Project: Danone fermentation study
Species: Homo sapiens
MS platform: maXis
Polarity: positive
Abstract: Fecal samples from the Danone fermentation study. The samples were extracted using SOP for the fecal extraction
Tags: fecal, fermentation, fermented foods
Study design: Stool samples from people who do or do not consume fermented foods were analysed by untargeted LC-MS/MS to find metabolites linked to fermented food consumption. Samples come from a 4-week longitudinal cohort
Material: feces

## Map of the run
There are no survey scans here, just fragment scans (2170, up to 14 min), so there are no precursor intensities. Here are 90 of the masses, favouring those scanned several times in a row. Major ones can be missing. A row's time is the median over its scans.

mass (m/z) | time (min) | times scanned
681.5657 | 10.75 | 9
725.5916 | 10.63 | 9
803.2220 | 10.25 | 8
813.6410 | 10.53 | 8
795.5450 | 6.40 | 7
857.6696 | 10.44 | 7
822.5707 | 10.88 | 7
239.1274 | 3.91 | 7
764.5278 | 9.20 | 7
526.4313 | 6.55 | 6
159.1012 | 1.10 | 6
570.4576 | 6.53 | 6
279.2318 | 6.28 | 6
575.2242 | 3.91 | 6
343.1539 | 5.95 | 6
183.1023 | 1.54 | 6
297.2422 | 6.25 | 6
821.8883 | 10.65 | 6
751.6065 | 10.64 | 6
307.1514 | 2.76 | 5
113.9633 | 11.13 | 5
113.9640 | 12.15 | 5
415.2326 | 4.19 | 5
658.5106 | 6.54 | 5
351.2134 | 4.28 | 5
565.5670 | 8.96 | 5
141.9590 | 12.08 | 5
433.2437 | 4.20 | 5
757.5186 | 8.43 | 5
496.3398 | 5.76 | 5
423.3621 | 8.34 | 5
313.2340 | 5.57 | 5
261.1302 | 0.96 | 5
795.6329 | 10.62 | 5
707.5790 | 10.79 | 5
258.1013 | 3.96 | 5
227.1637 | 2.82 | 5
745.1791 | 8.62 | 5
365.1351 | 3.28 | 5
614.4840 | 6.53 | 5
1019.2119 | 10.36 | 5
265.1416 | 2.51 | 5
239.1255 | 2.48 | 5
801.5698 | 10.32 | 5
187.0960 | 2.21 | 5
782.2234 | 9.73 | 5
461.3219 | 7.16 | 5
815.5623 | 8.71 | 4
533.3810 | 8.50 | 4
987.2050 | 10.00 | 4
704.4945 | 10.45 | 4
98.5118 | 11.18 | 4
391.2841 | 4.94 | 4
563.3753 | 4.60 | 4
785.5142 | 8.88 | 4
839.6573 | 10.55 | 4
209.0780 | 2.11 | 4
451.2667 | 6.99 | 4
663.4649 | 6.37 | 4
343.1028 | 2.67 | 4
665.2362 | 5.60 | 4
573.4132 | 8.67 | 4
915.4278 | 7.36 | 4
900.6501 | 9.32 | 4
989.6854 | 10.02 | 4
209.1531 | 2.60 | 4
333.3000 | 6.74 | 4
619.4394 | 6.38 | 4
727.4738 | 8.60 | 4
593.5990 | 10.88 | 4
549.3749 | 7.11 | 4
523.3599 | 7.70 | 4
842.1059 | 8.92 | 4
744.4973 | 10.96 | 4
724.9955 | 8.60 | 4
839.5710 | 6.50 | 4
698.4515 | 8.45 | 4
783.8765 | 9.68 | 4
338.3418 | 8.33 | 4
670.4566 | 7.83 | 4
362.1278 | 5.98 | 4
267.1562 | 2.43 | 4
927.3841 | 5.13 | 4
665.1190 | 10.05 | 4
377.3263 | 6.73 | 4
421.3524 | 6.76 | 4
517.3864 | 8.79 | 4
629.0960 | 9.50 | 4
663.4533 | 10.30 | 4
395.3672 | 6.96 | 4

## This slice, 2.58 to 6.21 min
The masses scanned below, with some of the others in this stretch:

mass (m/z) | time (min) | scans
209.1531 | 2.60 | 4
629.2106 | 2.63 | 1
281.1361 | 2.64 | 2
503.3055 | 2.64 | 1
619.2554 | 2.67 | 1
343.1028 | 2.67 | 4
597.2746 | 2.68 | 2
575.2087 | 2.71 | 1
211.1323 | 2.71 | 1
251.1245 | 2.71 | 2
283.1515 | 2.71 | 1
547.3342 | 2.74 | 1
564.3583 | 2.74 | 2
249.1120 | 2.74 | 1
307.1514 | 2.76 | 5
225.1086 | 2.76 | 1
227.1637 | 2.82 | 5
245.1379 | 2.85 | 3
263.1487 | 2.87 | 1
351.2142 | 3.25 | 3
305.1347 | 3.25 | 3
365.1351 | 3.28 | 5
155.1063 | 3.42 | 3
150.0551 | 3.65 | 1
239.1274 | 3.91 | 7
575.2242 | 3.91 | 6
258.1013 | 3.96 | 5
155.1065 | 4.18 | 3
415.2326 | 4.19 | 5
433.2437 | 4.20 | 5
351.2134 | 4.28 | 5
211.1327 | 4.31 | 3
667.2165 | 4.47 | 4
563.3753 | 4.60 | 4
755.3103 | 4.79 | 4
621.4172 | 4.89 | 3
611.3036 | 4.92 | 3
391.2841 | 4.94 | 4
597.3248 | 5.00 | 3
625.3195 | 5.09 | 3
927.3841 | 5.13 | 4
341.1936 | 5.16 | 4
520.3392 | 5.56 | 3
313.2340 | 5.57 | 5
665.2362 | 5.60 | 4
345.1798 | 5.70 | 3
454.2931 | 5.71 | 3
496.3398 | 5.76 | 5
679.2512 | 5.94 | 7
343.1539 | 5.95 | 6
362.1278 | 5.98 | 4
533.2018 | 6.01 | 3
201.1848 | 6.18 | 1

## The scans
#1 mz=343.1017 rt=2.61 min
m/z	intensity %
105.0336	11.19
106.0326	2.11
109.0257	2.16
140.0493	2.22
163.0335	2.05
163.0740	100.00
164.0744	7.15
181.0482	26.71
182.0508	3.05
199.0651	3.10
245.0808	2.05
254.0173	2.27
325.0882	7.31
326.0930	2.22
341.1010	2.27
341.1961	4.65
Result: Ion formula C15H19O9+; adduct and structure open. This scan alone may not settle the call.

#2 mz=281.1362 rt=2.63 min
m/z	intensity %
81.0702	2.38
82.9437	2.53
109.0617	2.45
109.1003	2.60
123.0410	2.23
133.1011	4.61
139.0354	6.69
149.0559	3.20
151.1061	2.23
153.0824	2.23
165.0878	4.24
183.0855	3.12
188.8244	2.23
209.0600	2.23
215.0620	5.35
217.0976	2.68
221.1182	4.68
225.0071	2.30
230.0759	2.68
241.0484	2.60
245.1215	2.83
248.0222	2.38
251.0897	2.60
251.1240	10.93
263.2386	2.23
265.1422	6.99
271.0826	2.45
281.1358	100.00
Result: Small ions: 109.1003 C8H13+, 81.0702 C6H9+.

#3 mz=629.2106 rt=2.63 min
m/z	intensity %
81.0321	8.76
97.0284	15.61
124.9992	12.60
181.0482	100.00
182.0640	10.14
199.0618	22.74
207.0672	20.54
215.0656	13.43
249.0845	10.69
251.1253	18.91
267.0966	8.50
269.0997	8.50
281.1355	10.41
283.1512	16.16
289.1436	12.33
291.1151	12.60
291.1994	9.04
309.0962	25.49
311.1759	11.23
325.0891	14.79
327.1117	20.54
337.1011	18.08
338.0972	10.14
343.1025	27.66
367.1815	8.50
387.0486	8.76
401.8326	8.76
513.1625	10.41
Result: Ion formula probably C28H37O16+. This scan alone may not settle the call.

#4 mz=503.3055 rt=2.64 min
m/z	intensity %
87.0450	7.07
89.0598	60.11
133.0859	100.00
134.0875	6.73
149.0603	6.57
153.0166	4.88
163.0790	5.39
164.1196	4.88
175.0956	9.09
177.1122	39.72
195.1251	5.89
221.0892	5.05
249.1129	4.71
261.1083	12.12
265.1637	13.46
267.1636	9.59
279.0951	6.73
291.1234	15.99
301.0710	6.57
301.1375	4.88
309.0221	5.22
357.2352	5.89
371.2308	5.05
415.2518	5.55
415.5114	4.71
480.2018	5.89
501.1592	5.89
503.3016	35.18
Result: Likely undecaethylene glycol, OCCOCCOCCOCCOCCOCCOCCOCCOCCOCCOCCO (C22H46O12, [M+H]+). Likely class: Organooxygen compounds.
Structure candidates for C22H46O12 [M+H]+, most likely first: 0.83 undecaethylene glycol, OCCOCCOCCOCCOCCOCCOCCOCCOCCOCCOCCO | 0.17 not listed
Assigned peaks: 89.0598 = C4H9O2+ (piece *CCOCCO) | 133.0859 = C6H13O3+ (piece *CCOCCOCCO) | 149.0603 = C9H9O2+ | 175.0956 = C8H15O4+ | 177.1122 = C8H17O4+ (piece *CCOCCOCCOCCO) | 249.1129 = C14H17O4+ | 265.1637 = C12H25O6+ (piece *CCOCCOCCOCCOCCOCCO) | 415.2518 = C18H39O10+ (piece *OCCOCCOCCOCCOCCOCCOCCOCCOCCO) | 503.3016 = precursor

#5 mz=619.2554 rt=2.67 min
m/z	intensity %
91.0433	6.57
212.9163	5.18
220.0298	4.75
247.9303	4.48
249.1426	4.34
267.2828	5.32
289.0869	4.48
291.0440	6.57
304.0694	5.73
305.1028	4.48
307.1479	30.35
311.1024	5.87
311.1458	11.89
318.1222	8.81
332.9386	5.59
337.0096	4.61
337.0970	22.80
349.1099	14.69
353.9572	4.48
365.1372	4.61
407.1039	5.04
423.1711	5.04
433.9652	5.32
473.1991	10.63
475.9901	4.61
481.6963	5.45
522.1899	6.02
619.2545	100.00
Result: Likely formula C26H44O15 ([M+Na]+, ion C26H44NaO15+). This ion alone may not settle the call.
Assigned peaks: 289.0869 = C19H13O3+ | 305.1028 = C16H17O6+ | 307.1479 = C24H19+ | 311.1458 = C14H24NaO6+ | 349.1099 = C12H22NaO10+ | 407.1039 = C12H23O15+ | 423.1711 = C14H31O14+ | 473.1991 = C20H34NaO11+ | 619.2545 = precursor

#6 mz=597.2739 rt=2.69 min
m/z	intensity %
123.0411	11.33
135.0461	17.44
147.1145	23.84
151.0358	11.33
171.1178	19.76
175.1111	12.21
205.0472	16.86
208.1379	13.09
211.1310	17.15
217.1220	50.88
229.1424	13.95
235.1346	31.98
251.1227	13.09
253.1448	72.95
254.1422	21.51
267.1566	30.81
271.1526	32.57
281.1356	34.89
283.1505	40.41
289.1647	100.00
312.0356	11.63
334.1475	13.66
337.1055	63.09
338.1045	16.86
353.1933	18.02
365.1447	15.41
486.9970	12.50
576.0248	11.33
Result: Appears at about the same time as scan 5, and the two masses fit one molecule, C26H44O15, as [M+Na]+ there and [M+H]+ here. That would make the ion C26H45O15+.

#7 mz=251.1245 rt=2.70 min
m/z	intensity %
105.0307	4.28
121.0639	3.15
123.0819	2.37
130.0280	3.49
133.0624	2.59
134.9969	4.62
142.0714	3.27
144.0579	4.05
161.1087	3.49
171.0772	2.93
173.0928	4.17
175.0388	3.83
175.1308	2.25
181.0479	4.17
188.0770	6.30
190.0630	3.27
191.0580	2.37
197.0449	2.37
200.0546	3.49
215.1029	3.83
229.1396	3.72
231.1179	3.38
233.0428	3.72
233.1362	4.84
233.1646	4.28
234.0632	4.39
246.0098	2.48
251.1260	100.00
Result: Ion formula probably C12H20NaO4+. This scan alone may not settle the call.

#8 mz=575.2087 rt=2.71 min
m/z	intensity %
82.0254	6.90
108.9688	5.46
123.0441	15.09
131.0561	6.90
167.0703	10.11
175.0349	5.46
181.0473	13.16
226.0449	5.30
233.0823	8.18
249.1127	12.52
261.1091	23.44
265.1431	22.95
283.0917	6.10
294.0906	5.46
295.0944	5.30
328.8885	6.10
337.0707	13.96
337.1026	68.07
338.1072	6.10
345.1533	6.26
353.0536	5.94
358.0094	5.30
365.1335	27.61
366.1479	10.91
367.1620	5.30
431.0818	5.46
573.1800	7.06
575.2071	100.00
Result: Ion formula probably C27H36NaO12+. This scan alone may not settle the call.
Assigned peaks: 123.0441 = C7H7O2+ | 167.0703 = C9H11O3+ | 181.0473 = C7H10NaO4+ | 249.1127 = C14H17O4+ | 261.1091 = C13H18NaO4+ | 265.1431 = C15H21O4+ | 337.1026 = C18H18NaO5+ | 365.1335 = C20H22NaO5+ | 575.2071 = precursor

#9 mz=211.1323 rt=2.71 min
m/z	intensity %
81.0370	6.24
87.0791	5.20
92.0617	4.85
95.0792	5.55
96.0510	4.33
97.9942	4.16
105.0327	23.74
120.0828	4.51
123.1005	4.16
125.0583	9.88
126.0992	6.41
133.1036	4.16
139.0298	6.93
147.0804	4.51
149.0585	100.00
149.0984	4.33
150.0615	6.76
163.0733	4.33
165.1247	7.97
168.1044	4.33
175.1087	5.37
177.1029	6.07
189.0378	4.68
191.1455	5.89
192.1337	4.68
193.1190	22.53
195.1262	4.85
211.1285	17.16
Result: Ion formula probably C12H19O3+.
Assigned peaks: 105.0327 = C7H5O+ | 147.0804 = C10H11O+ | 149.0585 = C9H9O2+

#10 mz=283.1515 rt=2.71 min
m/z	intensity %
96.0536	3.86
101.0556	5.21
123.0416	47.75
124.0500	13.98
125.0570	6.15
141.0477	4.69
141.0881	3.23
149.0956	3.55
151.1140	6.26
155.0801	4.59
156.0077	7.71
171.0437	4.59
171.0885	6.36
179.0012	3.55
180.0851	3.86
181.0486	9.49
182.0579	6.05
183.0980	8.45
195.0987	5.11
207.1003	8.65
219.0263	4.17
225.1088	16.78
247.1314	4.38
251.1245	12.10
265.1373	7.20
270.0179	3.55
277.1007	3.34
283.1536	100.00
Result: Precursor loses CH4O to 251.1245. Small ions: 124.0500 C5H6N3O+.

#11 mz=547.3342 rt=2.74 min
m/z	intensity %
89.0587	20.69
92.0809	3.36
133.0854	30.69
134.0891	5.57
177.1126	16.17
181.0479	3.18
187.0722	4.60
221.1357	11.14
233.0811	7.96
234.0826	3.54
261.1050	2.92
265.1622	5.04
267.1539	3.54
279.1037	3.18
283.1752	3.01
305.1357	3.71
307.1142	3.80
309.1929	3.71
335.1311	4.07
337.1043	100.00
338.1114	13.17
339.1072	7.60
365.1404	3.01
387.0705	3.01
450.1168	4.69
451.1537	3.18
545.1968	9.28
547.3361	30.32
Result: Ion formula C24H51O13+; adduct and structure open. This scan alone may not settle the call. Some main peaks are unassigned, so the spectrum may be mixed.

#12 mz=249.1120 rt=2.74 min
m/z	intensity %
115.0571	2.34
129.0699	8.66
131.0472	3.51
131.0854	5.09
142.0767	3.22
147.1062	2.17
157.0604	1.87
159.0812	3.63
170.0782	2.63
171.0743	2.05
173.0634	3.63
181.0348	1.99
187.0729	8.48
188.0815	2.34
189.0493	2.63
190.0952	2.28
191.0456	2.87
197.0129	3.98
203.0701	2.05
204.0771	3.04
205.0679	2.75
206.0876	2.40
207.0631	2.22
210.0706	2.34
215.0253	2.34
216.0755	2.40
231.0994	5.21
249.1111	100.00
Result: Ion formula C14H17O4+; adduct and structure open.

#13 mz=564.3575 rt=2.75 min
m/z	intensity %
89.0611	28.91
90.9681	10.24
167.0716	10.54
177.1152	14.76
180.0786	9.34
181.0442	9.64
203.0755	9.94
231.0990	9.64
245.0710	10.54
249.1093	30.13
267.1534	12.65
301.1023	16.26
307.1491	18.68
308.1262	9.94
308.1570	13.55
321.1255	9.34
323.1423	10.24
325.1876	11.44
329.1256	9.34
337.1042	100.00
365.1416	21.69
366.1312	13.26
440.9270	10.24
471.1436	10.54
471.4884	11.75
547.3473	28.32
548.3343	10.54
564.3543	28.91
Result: Ion formula C24H54NO13+; adduct and structure open. This scan alone may not settle the call. Some main peaks are unassigned, so the spectrum may be mixed.

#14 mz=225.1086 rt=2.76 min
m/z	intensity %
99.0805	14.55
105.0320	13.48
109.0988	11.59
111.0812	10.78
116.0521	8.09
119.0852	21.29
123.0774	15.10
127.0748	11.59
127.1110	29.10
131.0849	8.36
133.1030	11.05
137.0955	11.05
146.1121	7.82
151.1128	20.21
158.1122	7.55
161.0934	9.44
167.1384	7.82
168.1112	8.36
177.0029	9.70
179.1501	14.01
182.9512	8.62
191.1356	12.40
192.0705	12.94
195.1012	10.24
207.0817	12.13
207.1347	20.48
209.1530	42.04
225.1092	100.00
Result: Precursor loses CH2O2 + H2O to 161.0934. Small ions: 99.0805 C6H11O+.

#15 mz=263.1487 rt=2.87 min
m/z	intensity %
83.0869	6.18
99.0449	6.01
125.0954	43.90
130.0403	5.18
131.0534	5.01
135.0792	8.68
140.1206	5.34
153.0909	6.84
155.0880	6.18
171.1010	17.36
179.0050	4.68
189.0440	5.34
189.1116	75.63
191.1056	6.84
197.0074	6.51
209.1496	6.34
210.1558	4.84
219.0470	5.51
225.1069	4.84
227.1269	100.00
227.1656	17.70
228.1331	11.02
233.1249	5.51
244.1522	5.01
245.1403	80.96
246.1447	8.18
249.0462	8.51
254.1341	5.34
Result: Likely formula C12H22O6 ([M+H]+, ion C12H23O6+). Likely class: Hydroxy acids and derivatives.
Assigned peaks: 99.0449 = C5H7O2+ | 125.0954 = C8H13O+ | 153.0909 = C9H13O2+ | 171.1010 = C9H15O3+ loss of C3H8O3 | 189.1116 = C9H17O4+ loss of C3H6O2 | 191.1056 = C12H15O2+ | 227.1269 = C12H19O4+ loss of 2 H2O

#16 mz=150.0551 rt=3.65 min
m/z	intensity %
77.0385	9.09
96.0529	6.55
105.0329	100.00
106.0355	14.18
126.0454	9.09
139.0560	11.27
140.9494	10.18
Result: Ion formula C8H8NO2+; adduct and structure open.
Assigned peaks: 77.0385 = C6H5+ loss of C2H3NO2 | 105.0329 = C7H5O+ loss of CH3NO

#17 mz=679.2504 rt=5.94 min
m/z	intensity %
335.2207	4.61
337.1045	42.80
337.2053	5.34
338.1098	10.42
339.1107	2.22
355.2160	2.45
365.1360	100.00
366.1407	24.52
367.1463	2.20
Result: Level 4: C28H44N2O15P+.
Assigned peaks: 335.2207 = C20H31O4+

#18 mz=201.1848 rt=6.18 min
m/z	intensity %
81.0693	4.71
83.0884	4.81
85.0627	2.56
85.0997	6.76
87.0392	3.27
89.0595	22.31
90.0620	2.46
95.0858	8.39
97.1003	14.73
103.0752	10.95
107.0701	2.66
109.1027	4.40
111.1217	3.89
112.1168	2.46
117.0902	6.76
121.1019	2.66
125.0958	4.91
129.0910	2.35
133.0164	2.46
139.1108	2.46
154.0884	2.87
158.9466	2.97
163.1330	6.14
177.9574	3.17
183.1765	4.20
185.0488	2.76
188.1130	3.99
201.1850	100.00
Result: Ion formula C12H25O2+; adduct and structure open.
Structure candidates for C12H24O2 [M+H]+, most likely first: 0.25 Dodecanoic acid, CCCCCCCCCCCC(=O)O | 0.12 Methyl undecanoate, CCCCCCCCCCC(=O)OC | 0.63 not listed
Assigned peaks: 81.0693 = C6H9+ | 95.0858 = C7H11+ | 97.1003 = C7H13+ | 103.0752 = C5H11O2+ loss of C7H14 | 117.0902 = C6H13O2+ loss of C6H12 | 121.1019 = C9H13+ | 129.0910 = C7H13O2+ loss of C5H12 | 139.1108 = C9H15O+ | 201.1850 = precursor

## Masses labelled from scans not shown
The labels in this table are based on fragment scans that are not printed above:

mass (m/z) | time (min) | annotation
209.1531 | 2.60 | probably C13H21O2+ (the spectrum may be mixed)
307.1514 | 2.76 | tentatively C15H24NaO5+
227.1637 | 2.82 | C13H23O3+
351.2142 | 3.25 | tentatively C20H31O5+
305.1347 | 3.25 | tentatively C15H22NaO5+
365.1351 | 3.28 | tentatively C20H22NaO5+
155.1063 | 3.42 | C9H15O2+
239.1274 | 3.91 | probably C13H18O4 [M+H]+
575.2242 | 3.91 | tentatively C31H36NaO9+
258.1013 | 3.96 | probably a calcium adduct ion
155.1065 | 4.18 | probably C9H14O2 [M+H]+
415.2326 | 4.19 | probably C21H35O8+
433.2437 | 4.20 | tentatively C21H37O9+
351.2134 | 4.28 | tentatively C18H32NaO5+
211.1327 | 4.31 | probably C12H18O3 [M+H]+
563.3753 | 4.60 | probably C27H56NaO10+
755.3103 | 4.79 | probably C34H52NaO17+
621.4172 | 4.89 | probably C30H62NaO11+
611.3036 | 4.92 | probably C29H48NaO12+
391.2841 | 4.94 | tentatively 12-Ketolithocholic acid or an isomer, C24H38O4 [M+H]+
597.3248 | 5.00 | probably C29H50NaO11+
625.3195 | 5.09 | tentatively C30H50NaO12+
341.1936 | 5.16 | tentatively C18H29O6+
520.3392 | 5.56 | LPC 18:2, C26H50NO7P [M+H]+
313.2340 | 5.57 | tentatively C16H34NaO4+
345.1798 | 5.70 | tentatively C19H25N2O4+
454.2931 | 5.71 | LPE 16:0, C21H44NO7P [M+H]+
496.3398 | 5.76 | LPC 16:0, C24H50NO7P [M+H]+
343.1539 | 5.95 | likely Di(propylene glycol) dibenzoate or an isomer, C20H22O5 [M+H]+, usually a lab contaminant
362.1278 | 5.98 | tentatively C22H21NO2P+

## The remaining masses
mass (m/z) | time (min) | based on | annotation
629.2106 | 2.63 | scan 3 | tentatively C28H37O16+
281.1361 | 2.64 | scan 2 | no label
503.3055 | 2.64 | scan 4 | likely undecaethylene glycol, C22H46O12 [M+H]+, usually a lab contaminant
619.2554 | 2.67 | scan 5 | probably C26H44O15 [M+Na]+
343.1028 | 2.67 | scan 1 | probably C15H19O9+
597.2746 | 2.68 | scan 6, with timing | probably [M+H]+ of the molecule that gives 619.2554 (C26H44O15)
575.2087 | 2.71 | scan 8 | tentatively C27H36NaO12+
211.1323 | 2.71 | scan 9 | tentatively C12H19O3+
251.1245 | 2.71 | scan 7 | tentatively C12H20NaO4+
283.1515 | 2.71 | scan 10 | no label
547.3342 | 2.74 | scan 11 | probably C24H51O13+ (the spectrum may be mixed)
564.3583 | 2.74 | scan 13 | probably C24H54NO13+ (the spectrum may be mixed), in a PEG-type series, so probably a contaminant
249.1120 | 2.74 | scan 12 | probably C14H17O4+
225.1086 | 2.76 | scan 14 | no label
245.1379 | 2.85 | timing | probably [M+H-H2O]+ of the molecule that gives 263.1487 (C12H22O6)
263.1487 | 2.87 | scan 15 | probably C12H22O6 [M+H]+
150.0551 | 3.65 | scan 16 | C8H8NO2+
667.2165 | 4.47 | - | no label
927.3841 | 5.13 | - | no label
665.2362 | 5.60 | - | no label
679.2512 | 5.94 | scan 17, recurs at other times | C28H44N2O15P+ (perhaps background, or a peak's tail)
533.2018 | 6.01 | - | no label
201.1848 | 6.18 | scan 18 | C12H25O2+

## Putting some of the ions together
- At 2.67 min, 2 masses probably come from one molecule, C26H44O15: 619.2554 [M+Na]+ and 597.2746 [M+H]+.
- At 2.87 min, 2 masses probably come from one molecule, C12H22O6: 263.1487 [M+H]+ and 245.1379 [M+H-H2O]+.